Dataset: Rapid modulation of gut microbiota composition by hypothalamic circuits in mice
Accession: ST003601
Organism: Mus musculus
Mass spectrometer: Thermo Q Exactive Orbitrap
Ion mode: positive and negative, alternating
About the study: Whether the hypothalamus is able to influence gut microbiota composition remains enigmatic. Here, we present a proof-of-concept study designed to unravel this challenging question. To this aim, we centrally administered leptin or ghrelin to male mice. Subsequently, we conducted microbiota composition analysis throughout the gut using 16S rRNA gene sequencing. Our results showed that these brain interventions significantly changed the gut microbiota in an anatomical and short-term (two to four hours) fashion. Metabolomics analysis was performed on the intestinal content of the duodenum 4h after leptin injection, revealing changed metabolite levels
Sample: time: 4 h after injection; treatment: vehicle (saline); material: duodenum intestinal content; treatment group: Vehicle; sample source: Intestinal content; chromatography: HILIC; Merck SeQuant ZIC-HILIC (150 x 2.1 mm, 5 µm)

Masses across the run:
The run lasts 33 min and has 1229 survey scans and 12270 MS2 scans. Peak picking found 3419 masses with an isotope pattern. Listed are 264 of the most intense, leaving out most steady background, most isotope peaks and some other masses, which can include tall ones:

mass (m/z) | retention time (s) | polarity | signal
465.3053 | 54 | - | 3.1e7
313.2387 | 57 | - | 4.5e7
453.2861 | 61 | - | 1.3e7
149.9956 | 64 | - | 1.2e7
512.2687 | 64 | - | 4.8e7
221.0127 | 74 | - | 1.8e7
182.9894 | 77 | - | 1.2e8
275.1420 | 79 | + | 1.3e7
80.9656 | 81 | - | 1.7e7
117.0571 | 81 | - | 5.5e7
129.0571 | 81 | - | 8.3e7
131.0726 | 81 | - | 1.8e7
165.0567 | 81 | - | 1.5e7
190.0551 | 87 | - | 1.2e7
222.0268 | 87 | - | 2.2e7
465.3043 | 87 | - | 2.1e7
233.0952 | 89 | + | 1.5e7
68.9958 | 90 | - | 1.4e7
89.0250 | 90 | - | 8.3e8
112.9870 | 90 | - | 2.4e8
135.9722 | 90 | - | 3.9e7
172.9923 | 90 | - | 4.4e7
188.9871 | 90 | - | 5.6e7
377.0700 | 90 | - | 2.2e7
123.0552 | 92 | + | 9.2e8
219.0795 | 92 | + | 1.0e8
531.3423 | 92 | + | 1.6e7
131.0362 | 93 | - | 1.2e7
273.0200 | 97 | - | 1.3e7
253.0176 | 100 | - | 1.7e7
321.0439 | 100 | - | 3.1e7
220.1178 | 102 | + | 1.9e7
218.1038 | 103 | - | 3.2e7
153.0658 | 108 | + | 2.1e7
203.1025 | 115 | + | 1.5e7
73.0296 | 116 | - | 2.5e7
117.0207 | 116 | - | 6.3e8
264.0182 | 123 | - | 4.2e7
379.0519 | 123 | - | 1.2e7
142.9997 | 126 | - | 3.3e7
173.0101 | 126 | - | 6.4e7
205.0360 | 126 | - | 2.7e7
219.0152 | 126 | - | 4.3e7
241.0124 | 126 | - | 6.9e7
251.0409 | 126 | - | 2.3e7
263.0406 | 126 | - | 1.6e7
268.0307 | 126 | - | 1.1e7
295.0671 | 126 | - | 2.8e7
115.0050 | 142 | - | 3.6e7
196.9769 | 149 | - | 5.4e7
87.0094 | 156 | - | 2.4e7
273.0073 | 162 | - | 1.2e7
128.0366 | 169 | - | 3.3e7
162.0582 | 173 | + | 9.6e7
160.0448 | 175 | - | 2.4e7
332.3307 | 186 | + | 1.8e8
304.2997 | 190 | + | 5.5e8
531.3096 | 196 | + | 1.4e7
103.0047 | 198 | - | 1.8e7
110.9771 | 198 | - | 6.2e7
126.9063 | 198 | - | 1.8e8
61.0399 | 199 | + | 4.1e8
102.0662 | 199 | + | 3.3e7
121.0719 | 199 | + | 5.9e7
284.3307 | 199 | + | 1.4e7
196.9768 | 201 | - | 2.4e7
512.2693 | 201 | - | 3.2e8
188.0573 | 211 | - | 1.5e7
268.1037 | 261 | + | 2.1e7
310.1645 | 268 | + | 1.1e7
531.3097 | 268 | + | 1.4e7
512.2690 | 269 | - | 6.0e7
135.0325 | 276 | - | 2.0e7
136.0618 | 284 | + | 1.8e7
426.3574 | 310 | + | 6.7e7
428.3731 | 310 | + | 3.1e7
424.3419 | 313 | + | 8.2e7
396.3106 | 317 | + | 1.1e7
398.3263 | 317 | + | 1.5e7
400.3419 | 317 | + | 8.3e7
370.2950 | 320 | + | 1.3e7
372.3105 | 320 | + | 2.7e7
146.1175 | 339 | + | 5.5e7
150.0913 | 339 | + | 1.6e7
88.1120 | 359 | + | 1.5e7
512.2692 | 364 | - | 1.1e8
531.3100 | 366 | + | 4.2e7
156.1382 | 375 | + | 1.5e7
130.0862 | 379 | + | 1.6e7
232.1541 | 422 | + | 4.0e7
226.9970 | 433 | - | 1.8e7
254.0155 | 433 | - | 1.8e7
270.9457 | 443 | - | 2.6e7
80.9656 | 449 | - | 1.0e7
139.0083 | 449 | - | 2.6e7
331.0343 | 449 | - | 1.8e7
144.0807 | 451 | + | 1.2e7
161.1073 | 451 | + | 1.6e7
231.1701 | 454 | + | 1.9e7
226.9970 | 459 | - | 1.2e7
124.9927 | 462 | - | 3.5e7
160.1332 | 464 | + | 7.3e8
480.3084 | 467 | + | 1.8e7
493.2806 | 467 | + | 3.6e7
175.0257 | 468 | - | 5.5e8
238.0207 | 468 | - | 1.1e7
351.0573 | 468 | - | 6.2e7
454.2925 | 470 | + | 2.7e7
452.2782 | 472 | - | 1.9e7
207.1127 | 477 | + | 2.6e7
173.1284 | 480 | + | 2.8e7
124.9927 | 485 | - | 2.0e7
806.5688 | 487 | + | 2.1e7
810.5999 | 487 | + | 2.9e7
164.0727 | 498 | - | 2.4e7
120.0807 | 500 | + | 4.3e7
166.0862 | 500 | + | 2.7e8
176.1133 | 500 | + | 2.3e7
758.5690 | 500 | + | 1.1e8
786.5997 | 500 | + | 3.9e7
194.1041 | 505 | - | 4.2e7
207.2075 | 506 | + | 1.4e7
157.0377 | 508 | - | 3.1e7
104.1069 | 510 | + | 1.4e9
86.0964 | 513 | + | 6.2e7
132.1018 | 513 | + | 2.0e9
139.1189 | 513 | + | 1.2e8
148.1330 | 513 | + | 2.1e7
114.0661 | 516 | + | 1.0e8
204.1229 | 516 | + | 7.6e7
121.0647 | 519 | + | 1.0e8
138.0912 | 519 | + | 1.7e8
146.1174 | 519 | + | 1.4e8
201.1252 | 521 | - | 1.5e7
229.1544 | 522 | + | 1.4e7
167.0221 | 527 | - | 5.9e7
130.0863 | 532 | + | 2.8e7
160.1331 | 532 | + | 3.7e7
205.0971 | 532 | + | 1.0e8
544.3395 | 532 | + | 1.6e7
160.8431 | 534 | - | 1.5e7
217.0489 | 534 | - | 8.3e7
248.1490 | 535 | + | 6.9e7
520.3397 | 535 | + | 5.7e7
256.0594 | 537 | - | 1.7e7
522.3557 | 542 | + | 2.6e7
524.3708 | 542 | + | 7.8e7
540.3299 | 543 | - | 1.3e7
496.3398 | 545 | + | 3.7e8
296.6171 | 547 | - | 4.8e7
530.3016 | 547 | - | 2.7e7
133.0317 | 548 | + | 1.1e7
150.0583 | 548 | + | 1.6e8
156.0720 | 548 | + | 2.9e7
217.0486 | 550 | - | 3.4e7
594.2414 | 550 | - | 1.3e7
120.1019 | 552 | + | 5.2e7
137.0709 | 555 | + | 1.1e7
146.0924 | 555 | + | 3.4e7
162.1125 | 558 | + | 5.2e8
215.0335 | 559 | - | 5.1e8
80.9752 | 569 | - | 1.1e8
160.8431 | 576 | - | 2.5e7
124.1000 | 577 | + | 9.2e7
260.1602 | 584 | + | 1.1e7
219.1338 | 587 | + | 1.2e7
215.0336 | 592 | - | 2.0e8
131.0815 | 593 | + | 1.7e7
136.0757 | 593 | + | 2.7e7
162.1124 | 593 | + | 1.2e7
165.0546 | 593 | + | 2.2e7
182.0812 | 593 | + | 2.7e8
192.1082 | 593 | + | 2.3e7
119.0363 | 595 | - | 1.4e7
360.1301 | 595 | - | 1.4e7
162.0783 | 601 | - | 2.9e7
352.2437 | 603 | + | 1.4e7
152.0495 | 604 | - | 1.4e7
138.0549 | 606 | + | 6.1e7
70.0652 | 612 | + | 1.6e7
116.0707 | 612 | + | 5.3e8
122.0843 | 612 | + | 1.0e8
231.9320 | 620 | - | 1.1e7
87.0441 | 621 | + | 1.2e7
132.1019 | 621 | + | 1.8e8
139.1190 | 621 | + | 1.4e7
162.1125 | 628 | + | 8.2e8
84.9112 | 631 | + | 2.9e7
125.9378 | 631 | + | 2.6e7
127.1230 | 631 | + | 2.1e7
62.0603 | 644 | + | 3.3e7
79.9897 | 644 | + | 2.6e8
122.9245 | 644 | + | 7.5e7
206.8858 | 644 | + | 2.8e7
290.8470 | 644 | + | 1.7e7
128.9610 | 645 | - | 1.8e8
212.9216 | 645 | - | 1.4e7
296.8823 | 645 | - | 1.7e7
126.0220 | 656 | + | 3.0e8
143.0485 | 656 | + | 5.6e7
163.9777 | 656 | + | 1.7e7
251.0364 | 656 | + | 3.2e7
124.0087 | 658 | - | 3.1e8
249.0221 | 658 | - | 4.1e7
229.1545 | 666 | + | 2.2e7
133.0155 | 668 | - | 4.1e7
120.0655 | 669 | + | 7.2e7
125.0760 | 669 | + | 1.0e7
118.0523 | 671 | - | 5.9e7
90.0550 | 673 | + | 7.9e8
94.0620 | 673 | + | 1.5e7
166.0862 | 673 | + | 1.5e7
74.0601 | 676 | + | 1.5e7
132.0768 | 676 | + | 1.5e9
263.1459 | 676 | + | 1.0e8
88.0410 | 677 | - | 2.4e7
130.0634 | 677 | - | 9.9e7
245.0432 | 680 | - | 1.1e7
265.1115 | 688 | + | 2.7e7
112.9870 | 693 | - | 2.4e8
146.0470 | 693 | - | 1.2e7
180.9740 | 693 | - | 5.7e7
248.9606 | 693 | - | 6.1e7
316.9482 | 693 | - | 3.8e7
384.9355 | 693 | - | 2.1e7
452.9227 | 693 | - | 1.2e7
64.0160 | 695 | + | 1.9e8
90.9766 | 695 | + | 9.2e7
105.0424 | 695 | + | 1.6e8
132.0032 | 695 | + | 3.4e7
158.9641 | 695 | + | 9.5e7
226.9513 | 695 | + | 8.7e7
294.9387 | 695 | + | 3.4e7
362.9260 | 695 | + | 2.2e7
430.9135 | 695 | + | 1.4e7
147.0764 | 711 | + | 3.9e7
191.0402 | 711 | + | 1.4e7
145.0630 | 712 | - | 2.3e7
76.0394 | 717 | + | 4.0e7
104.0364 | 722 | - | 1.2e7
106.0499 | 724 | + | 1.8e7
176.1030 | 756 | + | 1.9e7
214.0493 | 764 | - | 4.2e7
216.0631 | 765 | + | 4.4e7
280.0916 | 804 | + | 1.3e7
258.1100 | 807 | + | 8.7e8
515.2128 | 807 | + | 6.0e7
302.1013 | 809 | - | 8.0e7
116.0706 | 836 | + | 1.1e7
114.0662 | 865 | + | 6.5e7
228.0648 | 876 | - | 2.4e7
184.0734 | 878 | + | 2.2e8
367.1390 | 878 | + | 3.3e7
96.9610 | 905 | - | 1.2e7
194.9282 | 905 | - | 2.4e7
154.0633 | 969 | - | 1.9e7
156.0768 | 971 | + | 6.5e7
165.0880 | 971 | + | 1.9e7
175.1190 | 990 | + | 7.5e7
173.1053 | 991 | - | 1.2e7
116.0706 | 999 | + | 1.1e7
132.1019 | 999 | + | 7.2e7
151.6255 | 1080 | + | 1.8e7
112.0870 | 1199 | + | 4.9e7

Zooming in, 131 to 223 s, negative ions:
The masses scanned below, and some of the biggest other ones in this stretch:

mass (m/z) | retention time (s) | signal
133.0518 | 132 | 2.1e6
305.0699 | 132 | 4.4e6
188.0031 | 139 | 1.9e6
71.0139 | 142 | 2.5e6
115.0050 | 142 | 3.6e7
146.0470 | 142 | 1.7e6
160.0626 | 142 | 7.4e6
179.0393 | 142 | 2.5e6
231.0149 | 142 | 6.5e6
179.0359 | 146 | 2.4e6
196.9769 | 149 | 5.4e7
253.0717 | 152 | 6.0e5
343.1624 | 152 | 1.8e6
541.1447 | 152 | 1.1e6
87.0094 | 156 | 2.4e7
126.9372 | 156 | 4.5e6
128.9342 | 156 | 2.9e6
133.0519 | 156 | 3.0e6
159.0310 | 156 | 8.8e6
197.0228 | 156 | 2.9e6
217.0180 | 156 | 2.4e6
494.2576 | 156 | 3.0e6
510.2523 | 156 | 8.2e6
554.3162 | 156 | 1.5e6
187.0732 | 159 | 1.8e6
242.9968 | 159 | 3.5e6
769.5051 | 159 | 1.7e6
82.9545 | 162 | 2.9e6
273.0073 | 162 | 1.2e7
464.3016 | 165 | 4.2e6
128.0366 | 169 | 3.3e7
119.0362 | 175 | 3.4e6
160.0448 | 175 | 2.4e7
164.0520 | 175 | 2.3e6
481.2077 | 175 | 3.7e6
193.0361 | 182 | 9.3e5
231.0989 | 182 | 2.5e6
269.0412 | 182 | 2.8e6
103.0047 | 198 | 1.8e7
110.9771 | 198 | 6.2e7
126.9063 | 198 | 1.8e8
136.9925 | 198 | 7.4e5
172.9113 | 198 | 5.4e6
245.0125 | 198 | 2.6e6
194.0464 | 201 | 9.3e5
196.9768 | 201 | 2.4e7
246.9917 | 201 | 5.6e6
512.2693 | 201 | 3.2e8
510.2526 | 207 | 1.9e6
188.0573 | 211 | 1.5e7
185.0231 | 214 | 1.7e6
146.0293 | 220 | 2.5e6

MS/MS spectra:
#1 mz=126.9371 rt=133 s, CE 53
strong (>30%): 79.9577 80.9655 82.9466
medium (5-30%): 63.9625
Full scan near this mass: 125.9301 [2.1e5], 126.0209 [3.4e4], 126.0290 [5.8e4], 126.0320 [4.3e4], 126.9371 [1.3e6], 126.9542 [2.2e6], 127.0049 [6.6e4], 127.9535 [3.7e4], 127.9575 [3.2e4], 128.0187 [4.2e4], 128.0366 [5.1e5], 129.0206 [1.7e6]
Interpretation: Reads as inorganic or metal-containing ion. The spectrum may be mixed.

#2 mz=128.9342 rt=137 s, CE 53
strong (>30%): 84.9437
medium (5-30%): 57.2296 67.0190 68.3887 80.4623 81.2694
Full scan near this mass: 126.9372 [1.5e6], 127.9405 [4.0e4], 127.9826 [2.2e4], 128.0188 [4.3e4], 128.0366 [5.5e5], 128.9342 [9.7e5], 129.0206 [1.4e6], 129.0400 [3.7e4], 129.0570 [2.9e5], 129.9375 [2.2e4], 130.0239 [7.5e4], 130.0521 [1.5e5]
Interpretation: Reads as inorganic or metal-containing ion. This scan alone may not settle the call. The spectrum may be mixed.

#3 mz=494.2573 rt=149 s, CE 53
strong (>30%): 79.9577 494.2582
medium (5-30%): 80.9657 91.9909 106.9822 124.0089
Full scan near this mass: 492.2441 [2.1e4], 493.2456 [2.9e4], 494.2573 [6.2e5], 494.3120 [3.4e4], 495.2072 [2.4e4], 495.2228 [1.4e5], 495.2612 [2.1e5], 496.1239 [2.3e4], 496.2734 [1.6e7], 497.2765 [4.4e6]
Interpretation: Likely formula C26H41NO6S ([M-H]-, ion C26H40NO6S-).
Fragment ions:
m/z 494.2582 precursor
m/z 80.9657 HO3S-
Chance of each structure for C26H41NO6S [M-H]-:
0.06 CC(=CCC(=O)NCCS(=O)(=O)O)C1CCC2C3C(O)CC4CC(=O)CCC4(C)C3CCC12C
0.04 CC(CCC(=O)NCCS(=O)(=O)O)C1CCC2C3C=CC4CC(=O)CCC4(C)C3CC(O)C12C (in silico)
0.90 not listed

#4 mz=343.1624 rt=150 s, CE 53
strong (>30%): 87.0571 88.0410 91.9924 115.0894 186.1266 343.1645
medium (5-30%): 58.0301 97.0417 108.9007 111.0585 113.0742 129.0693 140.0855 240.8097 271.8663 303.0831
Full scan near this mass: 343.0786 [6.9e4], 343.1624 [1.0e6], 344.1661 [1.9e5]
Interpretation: Tentative composition C14H23N4O6-. This scan alone may not settle the call.
Fragment ions:
m/z 343.1645 precursor
m/z 97.0417 C4H5N2O-
m/z 88.0410 C3H6NO2-
m/z 87.0571 C3H7N2O-
m/z 58.0301 C2H4NO-
Chance of each structure for C14H24N4O6 [M-H]-:
0.27 CC(=O)NC(C)C(=O)NC(C)C(=O)NC(C)C(=O)NC(C)C(=O)O
0.73 not listed

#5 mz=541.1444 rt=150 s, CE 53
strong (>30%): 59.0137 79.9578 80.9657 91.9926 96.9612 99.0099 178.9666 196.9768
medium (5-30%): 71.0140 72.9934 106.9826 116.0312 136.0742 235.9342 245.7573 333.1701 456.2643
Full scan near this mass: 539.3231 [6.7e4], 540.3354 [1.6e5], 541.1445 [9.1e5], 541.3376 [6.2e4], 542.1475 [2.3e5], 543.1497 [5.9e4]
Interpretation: Low-mass fragments fit 72.9934 C2HO3-, 71.0140 C3H3O2-, 59.0137 C2H3O2-. No confident formula. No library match.

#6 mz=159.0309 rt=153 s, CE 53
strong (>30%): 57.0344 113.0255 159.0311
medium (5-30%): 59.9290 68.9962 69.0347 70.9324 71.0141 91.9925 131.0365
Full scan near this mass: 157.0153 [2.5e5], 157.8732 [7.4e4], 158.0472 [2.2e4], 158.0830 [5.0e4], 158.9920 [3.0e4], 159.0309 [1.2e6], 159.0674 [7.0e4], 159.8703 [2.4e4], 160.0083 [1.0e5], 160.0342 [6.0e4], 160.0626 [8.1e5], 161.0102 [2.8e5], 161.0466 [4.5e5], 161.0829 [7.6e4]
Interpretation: Mass differences fit CO to 131.0365, CH2O2 to 113.0255. Low-mass fragments fit 71.0141 C3H3O2-, 69.0347 C4H5O-, 57.0344 C3H5O-. No confident formula. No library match.

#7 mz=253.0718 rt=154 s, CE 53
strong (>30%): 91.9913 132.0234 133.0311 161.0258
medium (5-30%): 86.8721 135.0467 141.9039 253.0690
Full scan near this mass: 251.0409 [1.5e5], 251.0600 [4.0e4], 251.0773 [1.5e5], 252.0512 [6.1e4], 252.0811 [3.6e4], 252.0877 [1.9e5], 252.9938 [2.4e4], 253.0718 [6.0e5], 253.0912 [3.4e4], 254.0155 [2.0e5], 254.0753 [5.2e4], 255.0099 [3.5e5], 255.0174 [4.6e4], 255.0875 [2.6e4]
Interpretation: Tentative composition C12H13O6-. Much of the strong signal is not assigned to this ion.

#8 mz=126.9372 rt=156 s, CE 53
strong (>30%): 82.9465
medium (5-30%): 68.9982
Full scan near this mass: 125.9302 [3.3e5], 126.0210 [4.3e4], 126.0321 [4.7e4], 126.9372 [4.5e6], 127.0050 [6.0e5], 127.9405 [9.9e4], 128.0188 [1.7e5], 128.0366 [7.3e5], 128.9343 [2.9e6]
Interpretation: Reads as inorganic or metal-containing ion. This scan alone may not settle the call.

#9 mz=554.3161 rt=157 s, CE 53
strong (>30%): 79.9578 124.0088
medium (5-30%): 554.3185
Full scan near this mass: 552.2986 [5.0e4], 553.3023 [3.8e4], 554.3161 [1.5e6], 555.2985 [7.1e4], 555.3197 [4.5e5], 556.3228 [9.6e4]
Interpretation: Likely formula C29H49NO7S ([M-H]-, ion C29H48NO7S-). Likely class: Steroids and steroid derivatives.

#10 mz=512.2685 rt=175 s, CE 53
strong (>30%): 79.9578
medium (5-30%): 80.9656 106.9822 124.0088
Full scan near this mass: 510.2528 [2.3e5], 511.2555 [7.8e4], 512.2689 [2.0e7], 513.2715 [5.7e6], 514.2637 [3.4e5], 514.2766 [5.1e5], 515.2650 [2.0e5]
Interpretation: Likely formula C26H43NO7S ([M-H]-, ion C26H42NO7S-).
Fragment ions:
m/z 80.9656 HO3S-
Chance of each structure for C26H43NO7S [M-H]-:
0.09 CC(C=CC(=O)NCCS(=O)(=O)O)C1CCC2C3C(O)C(O)C4CC(O)CCC4(C)C3CCC12C
0.04 CC(CCC(=O)NCCS(=O)(=O)O)C1CCC2C3C(O)C=C4CC(O)CCC4(C)C3CC(O)C12C (in silico)
0.87 not listed

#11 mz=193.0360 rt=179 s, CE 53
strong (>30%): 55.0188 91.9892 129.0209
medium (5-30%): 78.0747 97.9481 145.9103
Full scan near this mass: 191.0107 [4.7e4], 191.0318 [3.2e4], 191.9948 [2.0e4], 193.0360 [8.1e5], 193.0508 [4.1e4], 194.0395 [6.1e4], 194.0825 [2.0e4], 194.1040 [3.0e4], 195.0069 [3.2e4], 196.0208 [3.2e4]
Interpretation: Mass differences fit CH2O2 + H2O to 129.0209. Low-mass fragments fit 55.0188 C3H3O-. No confident formula. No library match.

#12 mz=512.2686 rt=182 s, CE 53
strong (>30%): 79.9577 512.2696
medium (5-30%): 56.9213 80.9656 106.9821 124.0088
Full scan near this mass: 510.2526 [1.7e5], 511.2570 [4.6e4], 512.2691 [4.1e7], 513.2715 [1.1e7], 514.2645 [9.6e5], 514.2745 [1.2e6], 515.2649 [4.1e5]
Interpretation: Likely formula C26H43NO7S ([M-H]-, ion C26H42NO7S-). Likely class: Steroids and steroid derivatives.
Fragment ions:
m/z 512.2696 precursor
m/z 80.9656 HO3S-
Chance of each structure for C26H43NO7S [M-H]-:
0.09 CC(C=CC(=O)NCCS(=O)(=O)O)C1CCC2C3C(O)C(O)C4CC(O)CCC4(C)C3CCC12C
0.04 CC(CCC(=O)NCCS(=O)(=O)O)C1CCC2C3C(O)C=C4CC(O)CCC4(C)C3CC(O)C12C (in silico)
0.87 not listed

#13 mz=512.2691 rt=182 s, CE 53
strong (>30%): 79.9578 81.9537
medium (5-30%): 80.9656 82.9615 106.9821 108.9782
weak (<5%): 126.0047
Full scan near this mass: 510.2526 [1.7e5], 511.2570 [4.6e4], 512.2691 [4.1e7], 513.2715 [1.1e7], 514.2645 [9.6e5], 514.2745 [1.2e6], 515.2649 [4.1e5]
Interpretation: Likely formula C26H43NO7S ([M-H]-, ion C26H42NO7S-). Likely class: Steroids and steroid derivatives.
Fragment ions:
m/z 126.0047 CH4NO6-
m/z 80.9656 HO3S-
Chance of each structure for C26H43NO7S [M-H]-:
0.15 CC(C=CC(=O)NCCS(=O)(=O)O)C1CCC2C3C(O)C(O)C4CC(O)CCC4(C)C3CCC12C
0.03 CC(CCC(=O)NCCS(=O)(=O)O)C1CCC2C3C(O)C=C4CC(O)CCC4(C)C3CC(O)C12C (in silico)
0.82 not listed

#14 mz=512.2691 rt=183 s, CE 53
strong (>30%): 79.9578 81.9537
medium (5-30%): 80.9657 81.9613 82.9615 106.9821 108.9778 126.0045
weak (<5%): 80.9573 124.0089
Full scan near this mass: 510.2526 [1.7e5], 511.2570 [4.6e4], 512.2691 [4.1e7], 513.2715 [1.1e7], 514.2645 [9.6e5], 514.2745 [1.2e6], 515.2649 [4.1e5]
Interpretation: Likely formula C26H43NO7S ([M-H]-, ion C26H42NO7S-).
Fragment ions:
m/z 126.0045 CH4NO6-
m/z 80.9657 HO3S-
Chance of each structure for C26H43NO7S [M-H]-:
0.15 CC(C=CC(=O)NCCS(=O)(=O)O)C1CCC2C3C(O)C(O)C4CC(O)CCC4(C)C3CCC12C
0.03 CC(CCC(=O)NCCS(=O)(=O)O)C1CCC2C3C(O)C=C4CC(O)CCC4(C)C3CC(O)C12C (in silico)
0.82 not listed

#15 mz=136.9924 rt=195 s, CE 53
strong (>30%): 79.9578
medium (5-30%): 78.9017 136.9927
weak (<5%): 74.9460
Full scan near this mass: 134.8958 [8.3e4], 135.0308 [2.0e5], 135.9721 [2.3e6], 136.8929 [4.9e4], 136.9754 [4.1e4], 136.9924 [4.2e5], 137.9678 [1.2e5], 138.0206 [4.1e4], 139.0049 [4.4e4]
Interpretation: Reads as inorganic or metal-containing ion.

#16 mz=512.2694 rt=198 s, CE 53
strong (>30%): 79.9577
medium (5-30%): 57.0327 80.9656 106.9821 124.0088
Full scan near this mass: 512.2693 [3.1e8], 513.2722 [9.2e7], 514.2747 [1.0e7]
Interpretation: Likely formula C26H43NO7S ([M-H]-, ion C26H42NO7S-). Likely class: Steroids and steroid derivatives.
Fragment ions:
m/z 80.9656 HO3S-
Chance of each structure for C26H43NO7S [M-H]-:
0.09 CC(C=CC(=O)NCCS(=O)(=O)O)C1CCC2C3C(O)C(O)C4CC(O)CCC4(C)C3CCC12C
0.04 CC(CCC(=O)NCCS(=O)(=O)O)C1CCC2C3C(O)C=C4CC(O)CCC4(C)C3CC(O)C12C (in silico)
0.87 not listed

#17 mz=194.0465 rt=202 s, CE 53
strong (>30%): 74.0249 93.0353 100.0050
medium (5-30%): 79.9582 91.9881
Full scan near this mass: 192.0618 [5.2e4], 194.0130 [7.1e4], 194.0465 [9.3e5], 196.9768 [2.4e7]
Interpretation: Composition C9H8NO4-; not identified further. Likely class: Carboxylic acids and derivatives.
Fragment ions:
m/z 100.0050 C3H2NO3- loss of C6H6O
m/z 93.0353 C6H5O-
m/z 74.0249 C2H4NO2-

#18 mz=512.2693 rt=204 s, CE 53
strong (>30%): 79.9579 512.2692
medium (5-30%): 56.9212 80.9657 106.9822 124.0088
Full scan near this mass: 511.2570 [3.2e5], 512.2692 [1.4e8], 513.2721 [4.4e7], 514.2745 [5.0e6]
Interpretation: Likely formula C26H43NO7S ([M-H]-, ion C26H42NO7S-).
Fragment ions:
m/z 512.2692 precursor
m/z 80.9657 HO3S-
Chance of each structure for C26H43NO7S [M-H]-:
0.09 CC(C=CC(=O)NCCS(=O)(=O)O)C1CCC2C3C(O)C(O)C4CC(O)CCC4(C)C3CCC12C
0.04 CC(CCC(=O)NCCS(=O)(=O)O)C1CCC2C3C(O)C=C4CC(O)CCC4(C)C3CC(O)C12C (in silico)
0.87 not listed

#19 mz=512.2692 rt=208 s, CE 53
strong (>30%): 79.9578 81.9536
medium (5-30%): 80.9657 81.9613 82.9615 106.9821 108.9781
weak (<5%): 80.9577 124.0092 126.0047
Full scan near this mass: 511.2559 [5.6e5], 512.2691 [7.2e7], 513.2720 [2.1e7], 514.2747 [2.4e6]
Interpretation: Likely formula C26H43NO7S ([M-H]-, ion C26H42NO7S-). Likely class: Steroids and steroid derivatives.
Fragment ions:
m/z 126.0047 CH4NO6-
m/z 80.9657 HO3S-
Chance of each structure for C26H43NO7S [M-H]-:
0.15 CC(C=CC(=O)NCCS(=O)(=O)O)C1CCC2C3C(O)C(O)C4CC(O)CCC4(C)C3CCC12C
0.03 CC(CCC(=O)NCCS(=O)(=O)O)C1CCC2C3C(O)C=C4CC(O)CCC4(C)C3CC(O)C12C (in silico)
0.82 not listed

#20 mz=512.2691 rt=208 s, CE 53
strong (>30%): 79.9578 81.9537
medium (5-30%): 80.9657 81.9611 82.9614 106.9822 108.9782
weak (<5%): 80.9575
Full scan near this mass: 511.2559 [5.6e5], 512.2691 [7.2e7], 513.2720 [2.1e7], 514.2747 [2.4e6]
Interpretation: Likely formula C26H43NO7S ([M-H]-, ion C26H42NO7S-).
Fragment ions:
m/z 80.9657 HO3S-
Chance of each structure for C26H43NO7S [M-H]-:
0.15 CC(C=CC(=O)NCCS(=O)(=O)O)C1CCC2C3C(O)C(O)C4CC(O)CCC4(C)C3CCC12C
0.03 CC(CCC(=O)NCCS(=O)(=O)O)C1CCC2C3C(O)C=C4CC(O)CCC4(C)C3CC(O)C12C (in silico)
0.82 not listed

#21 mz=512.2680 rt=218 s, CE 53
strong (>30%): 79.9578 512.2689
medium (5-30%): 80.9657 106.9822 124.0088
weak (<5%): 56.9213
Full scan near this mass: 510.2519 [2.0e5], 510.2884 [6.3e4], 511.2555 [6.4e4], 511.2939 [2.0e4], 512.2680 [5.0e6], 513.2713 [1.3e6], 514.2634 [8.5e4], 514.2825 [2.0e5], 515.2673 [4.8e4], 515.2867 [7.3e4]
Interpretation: Likely formula C26H43NO7S ([M-H]-, ion C26H42NO7S-).
Fragment ions:
m/z 512.2689 precursor
m/z 80.9657 HO3S-
Chance of each structure for C26H43NO7S [M-H]-:
0.09 CC(C=CC(=O)NCCS(=O)(=O)O)C1CCC2C3C(O)C(O)C4CC(O)CCC4(C)C3CCC12C
0.04 CC(CCC(=O)NCCS(=O)(=O)O)C1CCC2C3C(O)C=C4CC(O)CCC4(C)C3CC(O)C12C (in silico)
0.87 not listed

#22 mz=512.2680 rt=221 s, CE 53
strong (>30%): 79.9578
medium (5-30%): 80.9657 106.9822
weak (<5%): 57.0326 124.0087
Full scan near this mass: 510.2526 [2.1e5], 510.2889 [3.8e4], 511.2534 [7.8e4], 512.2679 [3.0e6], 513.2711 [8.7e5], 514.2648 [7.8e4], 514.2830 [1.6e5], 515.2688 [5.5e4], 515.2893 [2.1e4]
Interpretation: Likely formula C26H43NO7S ([M-H]-, ion C26H42NO7S-).
Fragment ions:
m/z 80.9657 HO3S-
Chance of each structure for C26H43NO7S [M-H]-:
0.09 CC(C=CC(=O)NCCS(=O)(=O)O)C1CCC2C3C(O)C(O)C4CC(O)CCC4(C)C3CCC12C
0.04 CC(CCC(=O)NCCS(=O)(=O)O)C1CCC2C3C(O)C=C4CC(O)CCC4(C)C3CC(O)C12C (in silico)
0.87 not listed

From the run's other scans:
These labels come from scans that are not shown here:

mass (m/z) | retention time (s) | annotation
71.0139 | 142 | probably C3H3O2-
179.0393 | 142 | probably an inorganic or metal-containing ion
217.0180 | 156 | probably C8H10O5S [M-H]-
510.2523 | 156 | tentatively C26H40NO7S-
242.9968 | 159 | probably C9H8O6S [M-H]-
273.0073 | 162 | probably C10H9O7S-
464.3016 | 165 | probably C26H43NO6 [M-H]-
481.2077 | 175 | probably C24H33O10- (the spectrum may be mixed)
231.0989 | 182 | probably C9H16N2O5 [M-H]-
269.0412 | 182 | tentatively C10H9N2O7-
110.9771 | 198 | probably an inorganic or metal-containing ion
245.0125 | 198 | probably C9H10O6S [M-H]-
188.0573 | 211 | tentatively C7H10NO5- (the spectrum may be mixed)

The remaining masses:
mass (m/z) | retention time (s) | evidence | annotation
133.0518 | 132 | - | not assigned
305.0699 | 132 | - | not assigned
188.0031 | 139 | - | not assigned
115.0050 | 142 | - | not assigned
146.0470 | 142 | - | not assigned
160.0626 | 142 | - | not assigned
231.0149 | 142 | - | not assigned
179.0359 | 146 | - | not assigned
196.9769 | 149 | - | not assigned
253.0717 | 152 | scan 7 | tentatively C12H13O6- (the spectrum may be mixed)
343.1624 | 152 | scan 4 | tentatively C14H23N4O6-
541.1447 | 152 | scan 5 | not assigned
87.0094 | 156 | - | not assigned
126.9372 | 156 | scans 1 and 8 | probably an inorganic or metal-containing ion
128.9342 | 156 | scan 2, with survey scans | probably an isotope peak of 126.9372
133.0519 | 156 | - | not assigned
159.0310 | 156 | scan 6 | not assigned
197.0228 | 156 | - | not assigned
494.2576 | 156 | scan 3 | probably C26H41NO6S [M-H]-
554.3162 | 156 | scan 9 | probably C29H49NO7S [M-H]-
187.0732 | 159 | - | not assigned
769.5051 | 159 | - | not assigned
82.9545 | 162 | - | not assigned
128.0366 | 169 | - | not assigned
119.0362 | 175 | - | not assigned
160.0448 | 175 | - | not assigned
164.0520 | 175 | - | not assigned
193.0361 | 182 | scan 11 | not assigned
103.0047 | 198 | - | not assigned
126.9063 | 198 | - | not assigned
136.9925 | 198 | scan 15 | probably an inorganic or metal-containing ion
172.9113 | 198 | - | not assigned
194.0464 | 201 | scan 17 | C9H8NO4-
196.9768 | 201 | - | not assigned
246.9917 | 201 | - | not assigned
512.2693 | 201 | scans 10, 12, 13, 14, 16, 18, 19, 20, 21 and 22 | probably C26H43NO7S [M-H]-
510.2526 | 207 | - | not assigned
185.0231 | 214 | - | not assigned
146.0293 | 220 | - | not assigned